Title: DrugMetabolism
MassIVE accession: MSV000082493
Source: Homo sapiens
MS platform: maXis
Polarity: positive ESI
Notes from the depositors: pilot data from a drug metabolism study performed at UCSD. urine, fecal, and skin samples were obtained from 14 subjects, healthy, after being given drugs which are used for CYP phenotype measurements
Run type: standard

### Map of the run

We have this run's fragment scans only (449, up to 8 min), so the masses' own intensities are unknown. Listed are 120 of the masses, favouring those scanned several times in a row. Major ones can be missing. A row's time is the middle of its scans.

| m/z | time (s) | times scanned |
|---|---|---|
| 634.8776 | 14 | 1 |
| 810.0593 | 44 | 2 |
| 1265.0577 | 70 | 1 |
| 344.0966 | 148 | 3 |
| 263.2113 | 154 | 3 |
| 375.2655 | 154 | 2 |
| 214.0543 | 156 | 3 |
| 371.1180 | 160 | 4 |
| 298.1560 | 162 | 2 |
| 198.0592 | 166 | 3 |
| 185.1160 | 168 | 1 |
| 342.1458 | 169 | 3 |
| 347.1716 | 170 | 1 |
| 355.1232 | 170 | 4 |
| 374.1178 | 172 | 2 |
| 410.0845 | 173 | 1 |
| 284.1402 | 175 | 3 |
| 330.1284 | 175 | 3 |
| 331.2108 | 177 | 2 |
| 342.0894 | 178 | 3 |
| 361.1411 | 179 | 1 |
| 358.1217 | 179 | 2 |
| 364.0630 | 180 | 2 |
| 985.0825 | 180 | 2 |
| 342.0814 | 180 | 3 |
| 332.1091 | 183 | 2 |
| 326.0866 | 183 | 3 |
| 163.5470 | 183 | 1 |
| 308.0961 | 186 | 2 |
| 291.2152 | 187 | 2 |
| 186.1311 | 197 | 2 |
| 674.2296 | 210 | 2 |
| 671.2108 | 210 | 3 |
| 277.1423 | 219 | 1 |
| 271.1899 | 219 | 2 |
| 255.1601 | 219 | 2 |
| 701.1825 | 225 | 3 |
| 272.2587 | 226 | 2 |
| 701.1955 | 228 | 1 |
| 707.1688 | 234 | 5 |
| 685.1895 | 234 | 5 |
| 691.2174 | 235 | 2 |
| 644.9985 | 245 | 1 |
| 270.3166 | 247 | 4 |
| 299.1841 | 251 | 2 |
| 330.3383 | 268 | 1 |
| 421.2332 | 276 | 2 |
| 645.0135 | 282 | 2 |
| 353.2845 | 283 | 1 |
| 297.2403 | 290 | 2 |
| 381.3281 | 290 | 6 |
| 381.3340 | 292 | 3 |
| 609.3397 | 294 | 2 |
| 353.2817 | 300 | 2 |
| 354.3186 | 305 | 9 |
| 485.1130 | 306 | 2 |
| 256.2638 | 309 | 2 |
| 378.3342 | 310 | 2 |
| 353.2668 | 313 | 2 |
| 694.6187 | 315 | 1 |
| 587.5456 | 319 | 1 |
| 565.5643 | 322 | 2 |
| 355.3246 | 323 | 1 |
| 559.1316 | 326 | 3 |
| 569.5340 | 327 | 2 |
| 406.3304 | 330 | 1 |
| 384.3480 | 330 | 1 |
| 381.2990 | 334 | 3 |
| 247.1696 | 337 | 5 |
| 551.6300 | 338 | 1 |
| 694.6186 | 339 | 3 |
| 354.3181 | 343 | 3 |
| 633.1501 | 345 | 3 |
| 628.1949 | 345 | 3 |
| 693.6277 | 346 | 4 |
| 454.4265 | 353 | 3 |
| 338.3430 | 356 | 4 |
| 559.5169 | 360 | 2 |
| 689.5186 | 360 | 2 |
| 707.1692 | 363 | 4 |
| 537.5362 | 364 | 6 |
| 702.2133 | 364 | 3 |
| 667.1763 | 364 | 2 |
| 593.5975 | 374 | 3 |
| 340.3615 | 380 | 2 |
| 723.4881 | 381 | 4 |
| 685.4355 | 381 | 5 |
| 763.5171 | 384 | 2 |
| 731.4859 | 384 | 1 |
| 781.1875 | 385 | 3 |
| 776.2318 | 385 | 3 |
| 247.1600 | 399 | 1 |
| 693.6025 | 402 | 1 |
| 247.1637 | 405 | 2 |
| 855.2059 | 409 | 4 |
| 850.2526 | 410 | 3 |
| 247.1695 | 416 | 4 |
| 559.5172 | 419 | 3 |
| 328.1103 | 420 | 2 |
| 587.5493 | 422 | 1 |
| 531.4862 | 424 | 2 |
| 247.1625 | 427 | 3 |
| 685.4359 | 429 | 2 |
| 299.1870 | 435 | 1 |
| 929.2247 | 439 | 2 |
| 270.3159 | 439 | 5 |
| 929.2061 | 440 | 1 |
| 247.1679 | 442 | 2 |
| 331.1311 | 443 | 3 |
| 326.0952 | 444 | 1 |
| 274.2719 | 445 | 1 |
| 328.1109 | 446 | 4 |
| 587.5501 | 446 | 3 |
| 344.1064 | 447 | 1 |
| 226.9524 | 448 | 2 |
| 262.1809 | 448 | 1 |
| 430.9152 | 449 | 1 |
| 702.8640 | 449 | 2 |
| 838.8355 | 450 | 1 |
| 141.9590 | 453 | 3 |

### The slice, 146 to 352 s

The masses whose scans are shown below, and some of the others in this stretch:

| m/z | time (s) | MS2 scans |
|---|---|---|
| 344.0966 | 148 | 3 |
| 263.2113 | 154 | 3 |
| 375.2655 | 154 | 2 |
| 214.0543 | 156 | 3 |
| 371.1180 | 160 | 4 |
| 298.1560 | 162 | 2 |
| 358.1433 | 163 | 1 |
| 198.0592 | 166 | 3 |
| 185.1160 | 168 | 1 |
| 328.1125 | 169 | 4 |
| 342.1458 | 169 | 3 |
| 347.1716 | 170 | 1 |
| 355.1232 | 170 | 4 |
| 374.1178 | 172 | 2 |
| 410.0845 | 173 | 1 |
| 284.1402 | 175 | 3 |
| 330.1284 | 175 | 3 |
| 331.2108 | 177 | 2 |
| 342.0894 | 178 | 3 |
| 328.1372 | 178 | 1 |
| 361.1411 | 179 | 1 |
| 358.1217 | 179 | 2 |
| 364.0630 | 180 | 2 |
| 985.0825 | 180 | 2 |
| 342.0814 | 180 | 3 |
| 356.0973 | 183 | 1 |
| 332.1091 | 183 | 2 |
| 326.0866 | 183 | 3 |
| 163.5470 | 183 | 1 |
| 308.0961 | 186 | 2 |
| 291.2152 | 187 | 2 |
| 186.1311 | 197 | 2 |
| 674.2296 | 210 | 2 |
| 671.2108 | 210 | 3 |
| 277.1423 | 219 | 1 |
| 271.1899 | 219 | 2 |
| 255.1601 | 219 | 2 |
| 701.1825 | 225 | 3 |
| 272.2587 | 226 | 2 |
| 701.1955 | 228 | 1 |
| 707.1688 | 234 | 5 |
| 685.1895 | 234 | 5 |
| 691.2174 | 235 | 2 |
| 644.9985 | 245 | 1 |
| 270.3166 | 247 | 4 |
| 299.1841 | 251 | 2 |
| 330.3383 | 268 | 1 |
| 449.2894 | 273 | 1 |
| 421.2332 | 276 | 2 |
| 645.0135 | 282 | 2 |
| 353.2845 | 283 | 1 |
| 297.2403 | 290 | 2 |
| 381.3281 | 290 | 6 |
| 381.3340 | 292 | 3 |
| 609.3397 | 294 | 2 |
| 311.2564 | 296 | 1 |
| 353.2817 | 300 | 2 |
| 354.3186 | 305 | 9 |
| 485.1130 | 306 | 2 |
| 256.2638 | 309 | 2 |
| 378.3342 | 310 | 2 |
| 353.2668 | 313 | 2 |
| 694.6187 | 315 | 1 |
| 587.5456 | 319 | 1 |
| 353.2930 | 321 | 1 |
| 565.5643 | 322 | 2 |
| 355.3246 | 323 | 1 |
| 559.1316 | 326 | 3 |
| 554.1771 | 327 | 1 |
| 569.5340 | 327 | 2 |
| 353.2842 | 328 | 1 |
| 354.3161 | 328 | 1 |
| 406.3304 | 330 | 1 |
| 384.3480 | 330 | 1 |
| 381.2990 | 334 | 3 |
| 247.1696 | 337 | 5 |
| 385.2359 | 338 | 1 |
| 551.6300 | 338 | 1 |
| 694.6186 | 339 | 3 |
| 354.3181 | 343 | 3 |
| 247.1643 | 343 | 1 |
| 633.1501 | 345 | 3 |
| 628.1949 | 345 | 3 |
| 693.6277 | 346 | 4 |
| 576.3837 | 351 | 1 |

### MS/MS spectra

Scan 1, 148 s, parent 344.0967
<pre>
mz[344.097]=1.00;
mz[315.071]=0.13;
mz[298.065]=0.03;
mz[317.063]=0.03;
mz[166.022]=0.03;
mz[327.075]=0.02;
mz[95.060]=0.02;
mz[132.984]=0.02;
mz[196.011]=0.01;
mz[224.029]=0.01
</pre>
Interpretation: Ion C18H16ClFN3O+, likely [M+H]+ of C18H15ClFN3O; structure open. Estimated probability 0.71.
Ranked candidates for C18H15ClFN3O [M+H]+: Cc1ncc(CN)n1-c1ccc(Cl)cc1C(=O)c1ccccc1F 0.39; something else 0.61
Fragment ions: m/z 344.097 precursor; m/z 315.071 C17H13ClFN2O+ loss of CH3N

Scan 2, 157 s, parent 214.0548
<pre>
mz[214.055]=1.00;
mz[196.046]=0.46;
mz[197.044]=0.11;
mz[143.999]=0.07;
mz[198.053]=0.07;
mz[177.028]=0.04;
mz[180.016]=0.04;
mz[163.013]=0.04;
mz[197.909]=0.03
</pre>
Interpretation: Ion formula C9H12NO3S+; adduct and structure open. A better scan would help confirm this.

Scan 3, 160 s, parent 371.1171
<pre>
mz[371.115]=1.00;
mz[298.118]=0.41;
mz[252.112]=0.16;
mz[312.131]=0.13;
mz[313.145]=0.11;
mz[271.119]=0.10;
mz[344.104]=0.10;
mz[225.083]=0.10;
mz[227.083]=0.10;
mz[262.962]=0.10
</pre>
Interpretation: Precursor loses HCN to 344.104. Ranked ion formulas (unconfirmed): C18H19N4O3S+, score 0.14.

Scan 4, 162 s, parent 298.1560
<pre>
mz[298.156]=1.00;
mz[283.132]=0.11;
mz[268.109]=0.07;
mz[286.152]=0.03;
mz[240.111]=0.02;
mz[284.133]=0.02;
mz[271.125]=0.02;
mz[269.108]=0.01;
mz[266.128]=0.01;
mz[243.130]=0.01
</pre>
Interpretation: Tentative composition C17H20N3O2+. A better scan would help confirm this. Estimated probability 0.68.
Fragment ions: m/z 298.156 precursor; m/z 268.109 C15H14N3O2+ loss of C2H6; m/z 266.128 C16H16N3O+ loss of CH4O; m/z 240.111 C14H14N3O+ loss of C3H6O

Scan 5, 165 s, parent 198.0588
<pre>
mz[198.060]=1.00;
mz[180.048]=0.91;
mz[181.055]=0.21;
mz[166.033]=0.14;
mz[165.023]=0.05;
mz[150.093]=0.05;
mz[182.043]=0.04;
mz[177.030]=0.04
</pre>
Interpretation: Ion C9H12NO2S+, likely [M+H]+ of C9H11NO2S; structure open. A better scan would help confirm this. Estimated probability 0.76.
Fragment ions: m/z 198.060 precursor; m/z 180.048 C9H10NOS+ loss of H2O

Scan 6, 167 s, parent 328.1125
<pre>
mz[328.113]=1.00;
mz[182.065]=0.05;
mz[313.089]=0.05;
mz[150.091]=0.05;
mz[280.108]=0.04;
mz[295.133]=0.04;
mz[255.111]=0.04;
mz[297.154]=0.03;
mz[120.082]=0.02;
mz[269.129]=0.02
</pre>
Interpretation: Tentative composition C17H18N3O2S+. Estimated probability 0.66.
Fragment ions: m/z 328.113 precursor; m/z 280.108 C16H14N3O2+ loss of CH4S; m/z 269.129 C16H17N2O2+ loss of CHNS; m/z 255.111 C15H15N2O2+ loss of C2H3NS; m/z 150.091 C9H12NO+ loss of C8H6N2OS

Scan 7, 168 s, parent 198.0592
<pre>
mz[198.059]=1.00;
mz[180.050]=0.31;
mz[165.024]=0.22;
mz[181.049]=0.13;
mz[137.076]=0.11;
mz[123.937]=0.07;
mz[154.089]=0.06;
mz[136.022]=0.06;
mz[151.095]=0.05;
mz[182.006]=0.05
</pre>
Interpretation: Tentative composition C9H12NO2S+. A better scan would help confirm this.

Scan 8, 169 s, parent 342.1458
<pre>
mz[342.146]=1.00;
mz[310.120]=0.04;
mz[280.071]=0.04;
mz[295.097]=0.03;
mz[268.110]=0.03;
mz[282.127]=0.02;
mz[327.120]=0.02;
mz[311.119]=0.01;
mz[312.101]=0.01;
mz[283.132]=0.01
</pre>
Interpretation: Tentative composition C18H20N3O4+. Estimated probability 0.65.
Fragment ions: m/z 342.146 precursor; m/z 310.120 C17H16N3O3+ loss of CH4O; m/z 280.071 C15H10N3O3+

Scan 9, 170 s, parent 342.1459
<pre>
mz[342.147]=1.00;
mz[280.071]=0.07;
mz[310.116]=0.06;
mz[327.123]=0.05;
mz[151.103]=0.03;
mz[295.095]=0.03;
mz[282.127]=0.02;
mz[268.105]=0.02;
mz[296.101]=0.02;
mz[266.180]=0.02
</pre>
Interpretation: Precursor loses CH4O to 310.116, C2H6O to 296.101. Ranked ion formulas (unconfirmed): C18H20N3O4+, score 0.17.

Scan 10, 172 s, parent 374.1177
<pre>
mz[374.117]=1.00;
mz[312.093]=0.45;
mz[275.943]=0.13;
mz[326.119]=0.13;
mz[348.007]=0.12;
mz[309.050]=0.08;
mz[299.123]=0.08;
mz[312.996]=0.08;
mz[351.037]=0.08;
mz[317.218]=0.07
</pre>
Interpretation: Ranked ion formulas (unconfirmed): C16H19F3N3O2S+, score 0.40.

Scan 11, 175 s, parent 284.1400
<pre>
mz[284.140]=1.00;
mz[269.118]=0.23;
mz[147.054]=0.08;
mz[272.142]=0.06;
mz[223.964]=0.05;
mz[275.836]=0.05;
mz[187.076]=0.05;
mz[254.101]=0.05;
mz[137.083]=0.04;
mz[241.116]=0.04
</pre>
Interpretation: Ranked ion formulas (unconfirmed): C13H22N3O2S+, score 0.13.

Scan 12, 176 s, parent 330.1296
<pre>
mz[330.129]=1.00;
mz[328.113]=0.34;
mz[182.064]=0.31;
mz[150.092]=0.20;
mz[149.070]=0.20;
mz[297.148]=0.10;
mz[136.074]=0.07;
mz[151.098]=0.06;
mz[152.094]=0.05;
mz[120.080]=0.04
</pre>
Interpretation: Likely Ufiprazole, COc1ccc2nc(SCc3ncc(C)c(OC)c3C)[nH]c2c1 (C17H19N3O2S, [M+H]+). Estimated probability 0.88.
Ranked candidates for C17H19N3O2S [M+H]+: Ufiprazole, COc1ccc2nc(SCc3ncc(C)c(OC)c3C)[nH]c2c1 0.88; something else 0.12
Fragment ions: m/z 330.129 precursor; m/z 182.064 C9H12NOS+ from *SCc1ncc(C)c(OC)c1C; m/z 150.092 C9H12NO+ from *Cc1ncc(C)c(OC)c1C; m/z 149.070 C8H9N2O+ from *c1nc2ccc(OC)cc2[nH]1; m/z 136.074 C8H10NO+ from *c1ncc(C)c(OC)c1C; m/z 120.080 C8H10N+

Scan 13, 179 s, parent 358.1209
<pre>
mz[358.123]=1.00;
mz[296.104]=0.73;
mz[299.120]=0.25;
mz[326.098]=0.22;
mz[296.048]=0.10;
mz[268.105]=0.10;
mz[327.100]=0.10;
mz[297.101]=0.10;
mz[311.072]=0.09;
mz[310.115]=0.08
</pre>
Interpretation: Precursor loses CH4S to 310.115. Ranked ion formulas (unconfirmed): C18H20N3O3S+, score 0.62. If right, neutral C18H19N3O3S, [M+H]+. If C18H20N3O3S+: assigned product ions: 326.098 C17H16N3O2S+, 310.115 C17H16N3O3+, 299.120 C17H19N2OS+, 297.101 C17H17N2OS+, 296.048 C15H10N3O2S+, 268.105 C15H14N3O2+.

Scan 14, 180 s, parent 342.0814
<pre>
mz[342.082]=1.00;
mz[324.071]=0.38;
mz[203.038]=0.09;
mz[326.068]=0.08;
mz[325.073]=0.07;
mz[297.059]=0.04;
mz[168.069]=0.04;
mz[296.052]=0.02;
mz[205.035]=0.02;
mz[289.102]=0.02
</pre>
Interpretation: [M+H]+, C18H13ClFN3O, C1N=C(c2ccccc2F)c2cc(Cl)ccc2-n2c1cnc2CO, alpha-Hydroxymidazolam [level 2].
Fragment ions: m/z 342.082 precursor; m/z 324.071 C18H12ClFN3+ loss of H2O; m/z 297.059 C17H11ClFN2+ loss of CH3NO

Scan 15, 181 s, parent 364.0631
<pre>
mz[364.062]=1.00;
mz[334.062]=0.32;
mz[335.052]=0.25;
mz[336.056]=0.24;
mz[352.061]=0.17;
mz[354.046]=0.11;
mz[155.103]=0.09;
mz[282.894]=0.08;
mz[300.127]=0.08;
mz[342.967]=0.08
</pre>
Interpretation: Appears at about the same time as scan 14, and together they fit one molecule, C18H13ClFN3O, as [M+H]+ there and [M+Na]+ here. The ion is then C18H13ClFN3NaO+.

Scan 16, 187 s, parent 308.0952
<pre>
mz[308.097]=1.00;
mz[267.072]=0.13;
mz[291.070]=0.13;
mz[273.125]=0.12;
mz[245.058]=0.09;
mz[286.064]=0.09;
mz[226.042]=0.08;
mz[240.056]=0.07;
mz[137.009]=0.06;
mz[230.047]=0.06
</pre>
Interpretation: Tentative composition C18H15ClN3+.

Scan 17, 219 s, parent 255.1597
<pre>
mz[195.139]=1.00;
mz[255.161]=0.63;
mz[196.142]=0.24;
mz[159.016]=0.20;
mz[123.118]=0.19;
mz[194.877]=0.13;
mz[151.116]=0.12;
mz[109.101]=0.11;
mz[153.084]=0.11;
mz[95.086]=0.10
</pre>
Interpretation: Precursor loses C2H4O2 to 195.139, C5H8O4 to 123.118, C6H10O4 to 109.101. Fragments with one fitting formula: 95.086 C7H11+. Ranked ion formulas (unconfirmed): C14H23O4+, score 0.23.

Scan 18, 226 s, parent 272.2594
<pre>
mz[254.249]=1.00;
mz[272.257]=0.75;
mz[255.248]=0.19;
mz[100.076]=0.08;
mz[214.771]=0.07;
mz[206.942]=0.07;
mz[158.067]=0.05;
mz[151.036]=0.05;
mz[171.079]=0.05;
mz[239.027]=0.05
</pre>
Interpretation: Ion formula C16H34NO2+; adduct and structure open. A better scan would help confirm this. Estimated probability 0.96.
Fragment ions: m/z 272.257 precursor; m/z 254.249 C16H32NO+ loss of H2O; m/z 100.076 C5H10NO+ loss of C11H24O

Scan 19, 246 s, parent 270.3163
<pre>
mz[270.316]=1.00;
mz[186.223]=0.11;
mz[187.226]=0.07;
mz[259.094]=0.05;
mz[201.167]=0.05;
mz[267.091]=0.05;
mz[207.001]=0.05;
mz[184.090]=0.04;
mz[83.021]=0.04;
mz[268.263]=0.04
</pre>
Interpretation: Ion formula C18H40N+; adduct and structure open. A better scan would help confirm this.

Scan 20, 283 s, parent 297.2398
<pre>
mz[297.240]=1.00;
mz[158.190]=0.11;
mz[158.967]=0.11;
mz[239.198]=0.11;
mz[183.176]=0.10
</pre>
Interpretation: Ion formula C18H33O3+; adduct and structure open. A better scan would help confirm this.

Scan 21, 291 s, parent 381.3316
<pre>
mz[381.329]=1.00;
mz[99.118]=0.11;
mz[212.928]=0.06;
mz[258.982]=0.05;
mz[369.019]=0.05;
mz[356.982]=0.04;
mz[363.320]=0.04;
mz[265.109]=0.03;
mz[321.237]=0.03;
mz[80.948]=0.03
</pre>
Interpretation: Precursor loses H2O to 363.320. Fragments with one fitting formula: 99.118 C7H15+.

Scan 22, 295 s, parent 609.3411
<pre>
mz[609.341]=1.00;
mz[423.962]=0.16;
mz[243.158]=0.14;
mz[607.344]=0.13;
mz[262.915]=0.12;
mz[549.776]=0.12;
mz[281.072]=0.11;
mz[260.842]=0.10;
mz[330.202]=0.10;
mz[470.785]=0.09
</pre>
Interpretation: Tentative composition C34H50NaO8+. Another ion of the same compound would help confirm this.

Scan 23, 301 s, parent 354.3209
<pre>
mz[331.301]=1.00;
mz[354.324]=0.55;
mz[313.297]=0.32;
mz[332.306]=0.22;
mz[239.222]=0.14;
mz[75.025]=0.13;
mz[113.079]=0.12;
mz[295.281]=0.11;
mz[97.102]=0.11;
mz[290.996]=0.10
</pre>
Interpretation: Fragments with one fitting formula: 97.102 C7H13+.

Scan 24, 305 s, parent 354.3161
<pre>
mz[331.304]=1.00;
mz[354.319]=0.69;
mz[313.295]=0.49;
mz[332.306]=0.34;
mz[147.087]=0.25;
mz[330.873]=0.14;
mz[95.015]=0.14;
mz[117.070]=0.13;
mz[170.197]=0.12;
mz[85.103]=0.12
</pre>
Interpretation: No annotation.

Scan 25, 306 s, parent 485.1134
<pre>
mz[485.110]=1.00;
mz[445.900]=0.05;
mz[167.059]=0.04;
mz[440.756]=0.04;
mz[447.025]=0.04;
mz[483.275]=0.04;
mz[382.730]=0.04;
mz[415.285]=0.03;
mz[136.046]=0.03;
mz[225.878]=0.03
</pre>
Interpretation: Tentative composition C23H21F3N2NaO3S+. Another ion of the same compound would help confirm this.

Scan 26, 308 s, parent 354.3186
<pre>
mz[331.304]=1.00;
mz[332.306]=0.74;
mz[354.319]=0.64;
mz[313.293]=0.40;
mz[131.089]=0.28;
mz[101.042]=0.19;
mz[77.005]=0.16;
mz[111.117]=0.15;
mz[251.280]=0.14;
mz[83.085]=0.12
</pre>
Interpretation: Fragments with one fitting formula: 111.117 C8H15+, 83.085 C6H11+.

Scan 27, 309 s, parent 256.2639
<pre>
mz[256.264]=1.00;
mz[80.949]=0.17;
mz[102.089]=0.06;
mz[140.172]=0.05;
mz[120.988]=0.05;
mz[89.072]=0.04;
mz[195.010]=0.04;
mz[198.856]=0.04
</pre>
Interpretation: Tentative composition C16H34NO+. A better scan would help confirm this.

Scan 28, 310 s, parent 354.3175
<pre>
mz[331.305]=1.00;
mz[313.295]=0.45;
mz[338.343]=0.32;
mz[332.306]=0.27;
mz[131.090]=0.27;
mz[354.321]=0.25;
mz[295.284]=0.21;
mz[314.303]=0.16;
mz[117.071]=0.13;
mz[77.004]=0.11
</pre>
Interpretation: No annotation.

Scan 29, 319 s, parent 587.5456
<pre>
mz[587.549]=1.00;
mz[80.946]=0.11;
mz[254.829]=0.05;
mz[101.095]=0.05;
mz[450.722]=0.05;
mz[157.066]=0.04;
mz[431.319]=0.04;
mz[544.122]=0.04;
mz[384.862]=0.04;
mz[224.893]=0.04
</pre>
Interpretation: Tentative composition C36H72N2NaO2+. Another ion of the same compound would help confirm this.

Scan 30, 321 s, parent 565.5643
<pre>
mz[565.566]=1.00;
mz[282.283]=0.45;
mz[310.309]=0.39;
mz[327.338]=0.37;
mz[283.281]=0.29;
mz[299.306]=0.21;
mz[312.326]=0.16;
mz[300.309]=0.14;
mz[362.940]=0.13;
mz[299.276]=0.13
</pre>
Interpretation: Ion formula C36H73N2O2+; adduct and structure open. A better scan would help confirm this.

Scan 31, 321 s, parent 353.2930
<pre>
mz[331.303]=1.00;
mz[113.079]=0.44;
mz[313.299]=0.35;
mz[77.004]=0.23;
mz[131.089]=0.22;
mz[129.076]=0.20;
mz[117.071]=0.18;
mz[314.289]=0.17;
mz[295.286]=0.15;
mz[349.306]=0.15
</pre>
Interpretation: Unassigned.

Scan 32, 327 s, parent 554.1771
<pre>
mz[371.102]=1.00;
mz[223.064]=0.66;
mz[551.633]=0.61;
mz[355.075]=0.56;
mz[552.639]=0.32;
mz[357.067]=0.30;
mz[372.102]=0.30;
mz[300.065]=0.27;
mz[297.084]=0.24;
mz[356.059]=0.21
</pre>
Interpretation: Likely siloxane background ion. A better scan would help confirm this. Estimated probability 0.92.

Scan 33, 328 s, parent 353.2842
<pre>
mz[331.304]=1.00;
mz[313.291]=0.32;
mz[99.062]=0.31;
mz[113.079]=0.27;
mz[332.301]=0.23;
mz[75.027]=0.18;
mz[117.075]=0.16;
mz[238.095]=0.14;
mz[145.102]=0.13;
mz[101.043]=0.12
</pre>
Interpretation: No confident match or formula.

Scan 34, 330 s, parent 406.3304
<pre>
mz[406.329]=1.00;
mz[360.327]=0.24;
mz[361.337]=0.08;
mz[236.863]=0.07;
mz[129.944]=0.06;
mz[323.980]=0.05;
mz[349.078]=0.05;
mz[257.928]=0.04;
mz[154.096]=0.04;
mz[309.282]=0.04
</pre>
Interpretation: Tentative composition C23H45NNaO3+. Another ion of the same compound would help confirm this.

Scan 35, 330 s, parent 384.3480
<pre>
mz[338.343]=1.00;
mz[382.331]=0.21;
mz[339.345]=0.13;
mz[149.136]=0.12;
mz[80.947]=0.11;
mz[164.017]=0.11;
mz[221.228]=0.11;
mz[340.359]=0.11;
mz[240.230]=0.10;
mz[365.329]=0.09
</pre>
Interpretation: Tentative composition C23H46NO3+. Estimated probability 0.79.
Fragment ions: m/z 340.359 C22H46NO+ loss of CO2; m/z 338.343 C22H44NO+ loss of CH2O2; m/z 240.230 C15H30NO+ loss of C8H16O2

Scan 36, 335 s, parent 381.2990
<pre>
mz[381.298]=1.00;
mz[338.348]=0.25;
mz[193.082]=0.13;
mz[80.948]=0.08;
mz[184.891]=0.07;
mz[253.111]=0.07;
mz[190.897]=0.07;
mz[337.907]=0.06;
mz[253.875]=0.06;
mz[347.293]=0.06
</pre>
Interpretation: Ion formula C21H42NaO4+; adduct and structure open. Another ion of the same compound would help confirm this.

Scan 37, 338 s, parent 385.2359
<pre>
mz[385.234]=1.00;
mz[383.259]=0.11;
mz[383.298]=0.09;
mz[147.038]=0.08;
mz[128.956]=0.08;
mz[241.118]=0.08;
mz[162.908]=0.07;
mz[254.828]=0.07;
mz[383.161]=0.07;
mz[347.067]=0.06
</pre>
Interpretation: Tentative composition C22H34NaO4+. Another ion of the same compound would help confirm this.

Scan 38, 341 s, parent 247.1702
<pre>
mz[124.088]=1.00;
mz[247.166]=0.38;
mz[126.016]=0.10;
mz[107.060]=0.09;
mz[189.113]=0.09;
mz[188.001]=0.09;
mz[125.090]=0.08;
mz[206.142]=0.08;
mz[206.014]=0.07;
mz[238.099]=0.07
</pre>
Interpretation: Tentative composition C16H23O2+. A better scan would help confirm this. Estimated probability 0.76.

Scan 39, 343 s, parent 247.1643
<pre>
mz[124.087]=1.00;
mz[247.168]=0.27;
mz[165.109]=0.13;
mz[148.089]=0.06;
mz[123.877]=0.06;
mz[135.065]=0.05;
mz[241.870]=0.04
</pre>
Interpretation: Tentative composition C12H19N6+. A better scan would help confirm this. Estimated probability 0.87.
Fragment ions: m/z 247.168 precursor; m/z 135.065 C6H7N4+ loss of C6H12N2; m/z 124.087 C6H10N3+ loss of C6H9N3

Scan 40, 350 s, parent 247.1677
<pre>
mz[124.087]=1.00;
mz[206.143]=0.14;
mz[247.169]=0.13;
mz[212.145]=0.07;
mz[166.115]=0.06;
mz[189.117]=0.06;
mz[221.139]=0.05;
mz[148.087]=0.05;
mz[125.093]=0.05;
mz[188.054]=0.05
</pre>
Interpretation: Tentative composition C12H19N6+. A better scan would help confirm this. Estimated probability 0.89.
Fragment ions: m/z 148.087 C8H10N3+ loss of C4H9N3; m/z 124.087 C6H10N3+ loss of C6H9N3

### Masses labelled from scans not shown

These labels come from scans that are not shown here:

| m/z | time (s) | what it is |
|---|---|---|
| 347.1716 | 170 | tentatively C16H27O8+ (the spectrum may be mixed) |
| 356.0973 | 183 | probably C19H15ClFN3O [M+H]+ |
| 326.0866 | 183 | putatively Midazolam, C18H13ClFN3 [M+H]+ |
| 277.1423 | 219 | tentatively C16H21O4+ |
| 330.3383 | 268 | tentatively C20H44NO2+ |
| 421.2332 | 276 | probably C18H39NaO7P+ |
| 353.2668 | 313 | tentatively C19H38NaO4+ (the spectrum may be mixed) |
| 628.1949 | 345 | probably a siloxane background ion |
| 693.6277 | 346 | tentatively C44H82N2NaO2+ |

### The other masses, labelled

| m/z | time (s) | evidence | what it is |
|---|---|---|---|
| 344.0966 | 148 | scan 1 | probably C18H15ClFN3O [M+H]+ |
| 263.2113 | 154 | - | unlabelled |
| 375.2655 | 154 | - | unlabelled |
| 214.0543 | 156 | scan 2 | probably C9H12NO3S+ |
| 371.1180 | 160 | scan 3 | unlabelled |
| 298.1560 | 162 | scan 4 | tentatively C17H20N3O2+ |
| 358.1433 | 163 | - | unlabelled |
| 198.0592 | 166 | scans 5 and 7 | probably C9H11NO2S [M+H]+ |
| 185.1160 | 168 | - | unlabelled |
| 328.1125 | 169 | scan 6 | tentatively C17H18N3O2S+ |
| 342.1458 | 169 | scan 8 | tentatively C18H20N3O4+ |
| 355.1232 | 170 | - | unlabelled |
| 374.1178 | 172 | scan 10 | unlabelled |
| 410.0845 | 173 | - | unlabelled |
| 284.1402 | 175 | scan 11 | unlabelled |
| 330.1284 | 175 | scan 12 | likely Ufiprazole, C17H19N3O2S [M+H]+ |
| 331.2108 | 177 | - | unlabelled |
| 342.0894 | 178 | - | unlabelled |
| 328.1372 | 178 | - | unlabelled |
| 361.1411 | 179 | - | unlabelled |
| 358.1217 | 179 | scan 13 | unlabelled |
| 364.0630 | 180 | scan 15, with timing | probably [M+Na]+ of the molecule that gives 342.0814 (putatively alpha-Hydroxymidazolam) |
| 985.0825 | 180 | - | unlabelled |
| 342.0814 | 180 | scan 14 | putatively alpha-Hydroxymidazolam, C18H13ClFN3O [M+H]+ |
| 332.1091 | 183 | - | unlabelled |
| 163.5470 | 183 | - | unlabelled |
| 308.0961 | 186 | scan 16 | tentatively C18H15ClN3+ |
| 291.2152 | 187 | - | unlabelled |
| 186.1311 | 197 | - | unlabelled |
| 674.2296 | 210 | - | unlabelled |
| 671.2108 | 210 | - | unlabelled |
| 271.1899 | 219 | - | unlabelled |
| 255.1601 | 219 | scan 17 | unlabelled |
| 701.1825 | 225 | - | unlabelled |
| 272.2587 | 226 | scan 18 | probably C16H34NO2+ |
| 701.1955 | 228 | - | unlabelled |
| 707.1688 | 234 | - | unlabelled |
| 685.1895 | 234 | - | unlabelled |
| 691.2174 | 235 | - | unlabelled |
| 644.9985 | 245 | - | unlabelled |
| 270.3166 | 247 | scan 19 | probably C18H40N+ |
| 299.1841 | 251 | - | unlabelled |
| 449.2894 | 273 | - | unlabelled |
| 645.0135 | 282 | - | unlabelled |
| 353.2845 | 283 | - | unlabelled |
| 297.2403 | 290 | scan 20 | probably C18H33O3+ |
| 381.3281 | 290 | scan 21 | unlabelled |
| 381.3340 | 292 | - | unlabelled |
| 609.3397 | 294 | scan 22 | tentatively C34H50NaO8+ |
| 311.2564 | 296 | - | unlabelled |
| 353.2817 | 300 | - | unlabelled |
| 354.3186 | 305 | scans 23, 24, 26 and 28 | unlabelled |
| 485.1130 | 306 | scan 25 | tentatively C23H21F3N2NaO3S+ |
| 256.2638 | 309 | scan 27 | tentatively C16H34NO+ |
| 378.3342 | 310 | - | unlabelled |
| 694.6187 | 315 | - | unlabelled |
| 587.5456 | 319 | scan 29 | tentatively C36H72N2NaO2+ |
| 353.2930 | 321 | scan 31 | unlabelled |
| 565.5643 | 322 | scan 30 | probably C36H73N2O2+ |
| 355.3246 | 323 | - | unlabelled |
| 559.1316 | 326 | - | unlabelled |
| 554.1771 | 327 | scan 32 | probably a siloxane background ion |
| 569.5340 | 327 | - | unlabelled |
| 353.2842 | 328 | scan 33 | unlabelled |
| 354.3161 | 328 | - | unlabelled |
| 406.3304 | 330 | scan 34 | tentatively C23H45NNaO3+ |
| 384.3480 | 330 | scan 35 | tentatively C23H46NO3+ |
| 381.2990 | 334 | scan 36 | probably C21H42NaO4+ |
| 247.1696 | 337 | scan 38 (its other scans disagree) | tentatively C16H23O2+ |
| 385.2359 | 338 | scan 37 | tentatively C22H34NaO4+ |
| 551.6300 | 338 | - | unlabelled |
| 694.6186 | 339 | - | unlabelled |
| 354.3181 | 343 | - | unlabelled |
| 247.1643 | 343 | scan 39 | tentatively C12H19N6+ |
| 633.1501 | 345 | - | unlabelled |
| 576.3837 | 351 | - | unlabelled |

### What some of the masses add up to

- At 180 s, 2 masses probably come from one molecule, putatively alpha-Hydroxymidazolam (C18H13ClFN3O): 342.0814 [M+H]+ and 364.0630 [M+Na]+.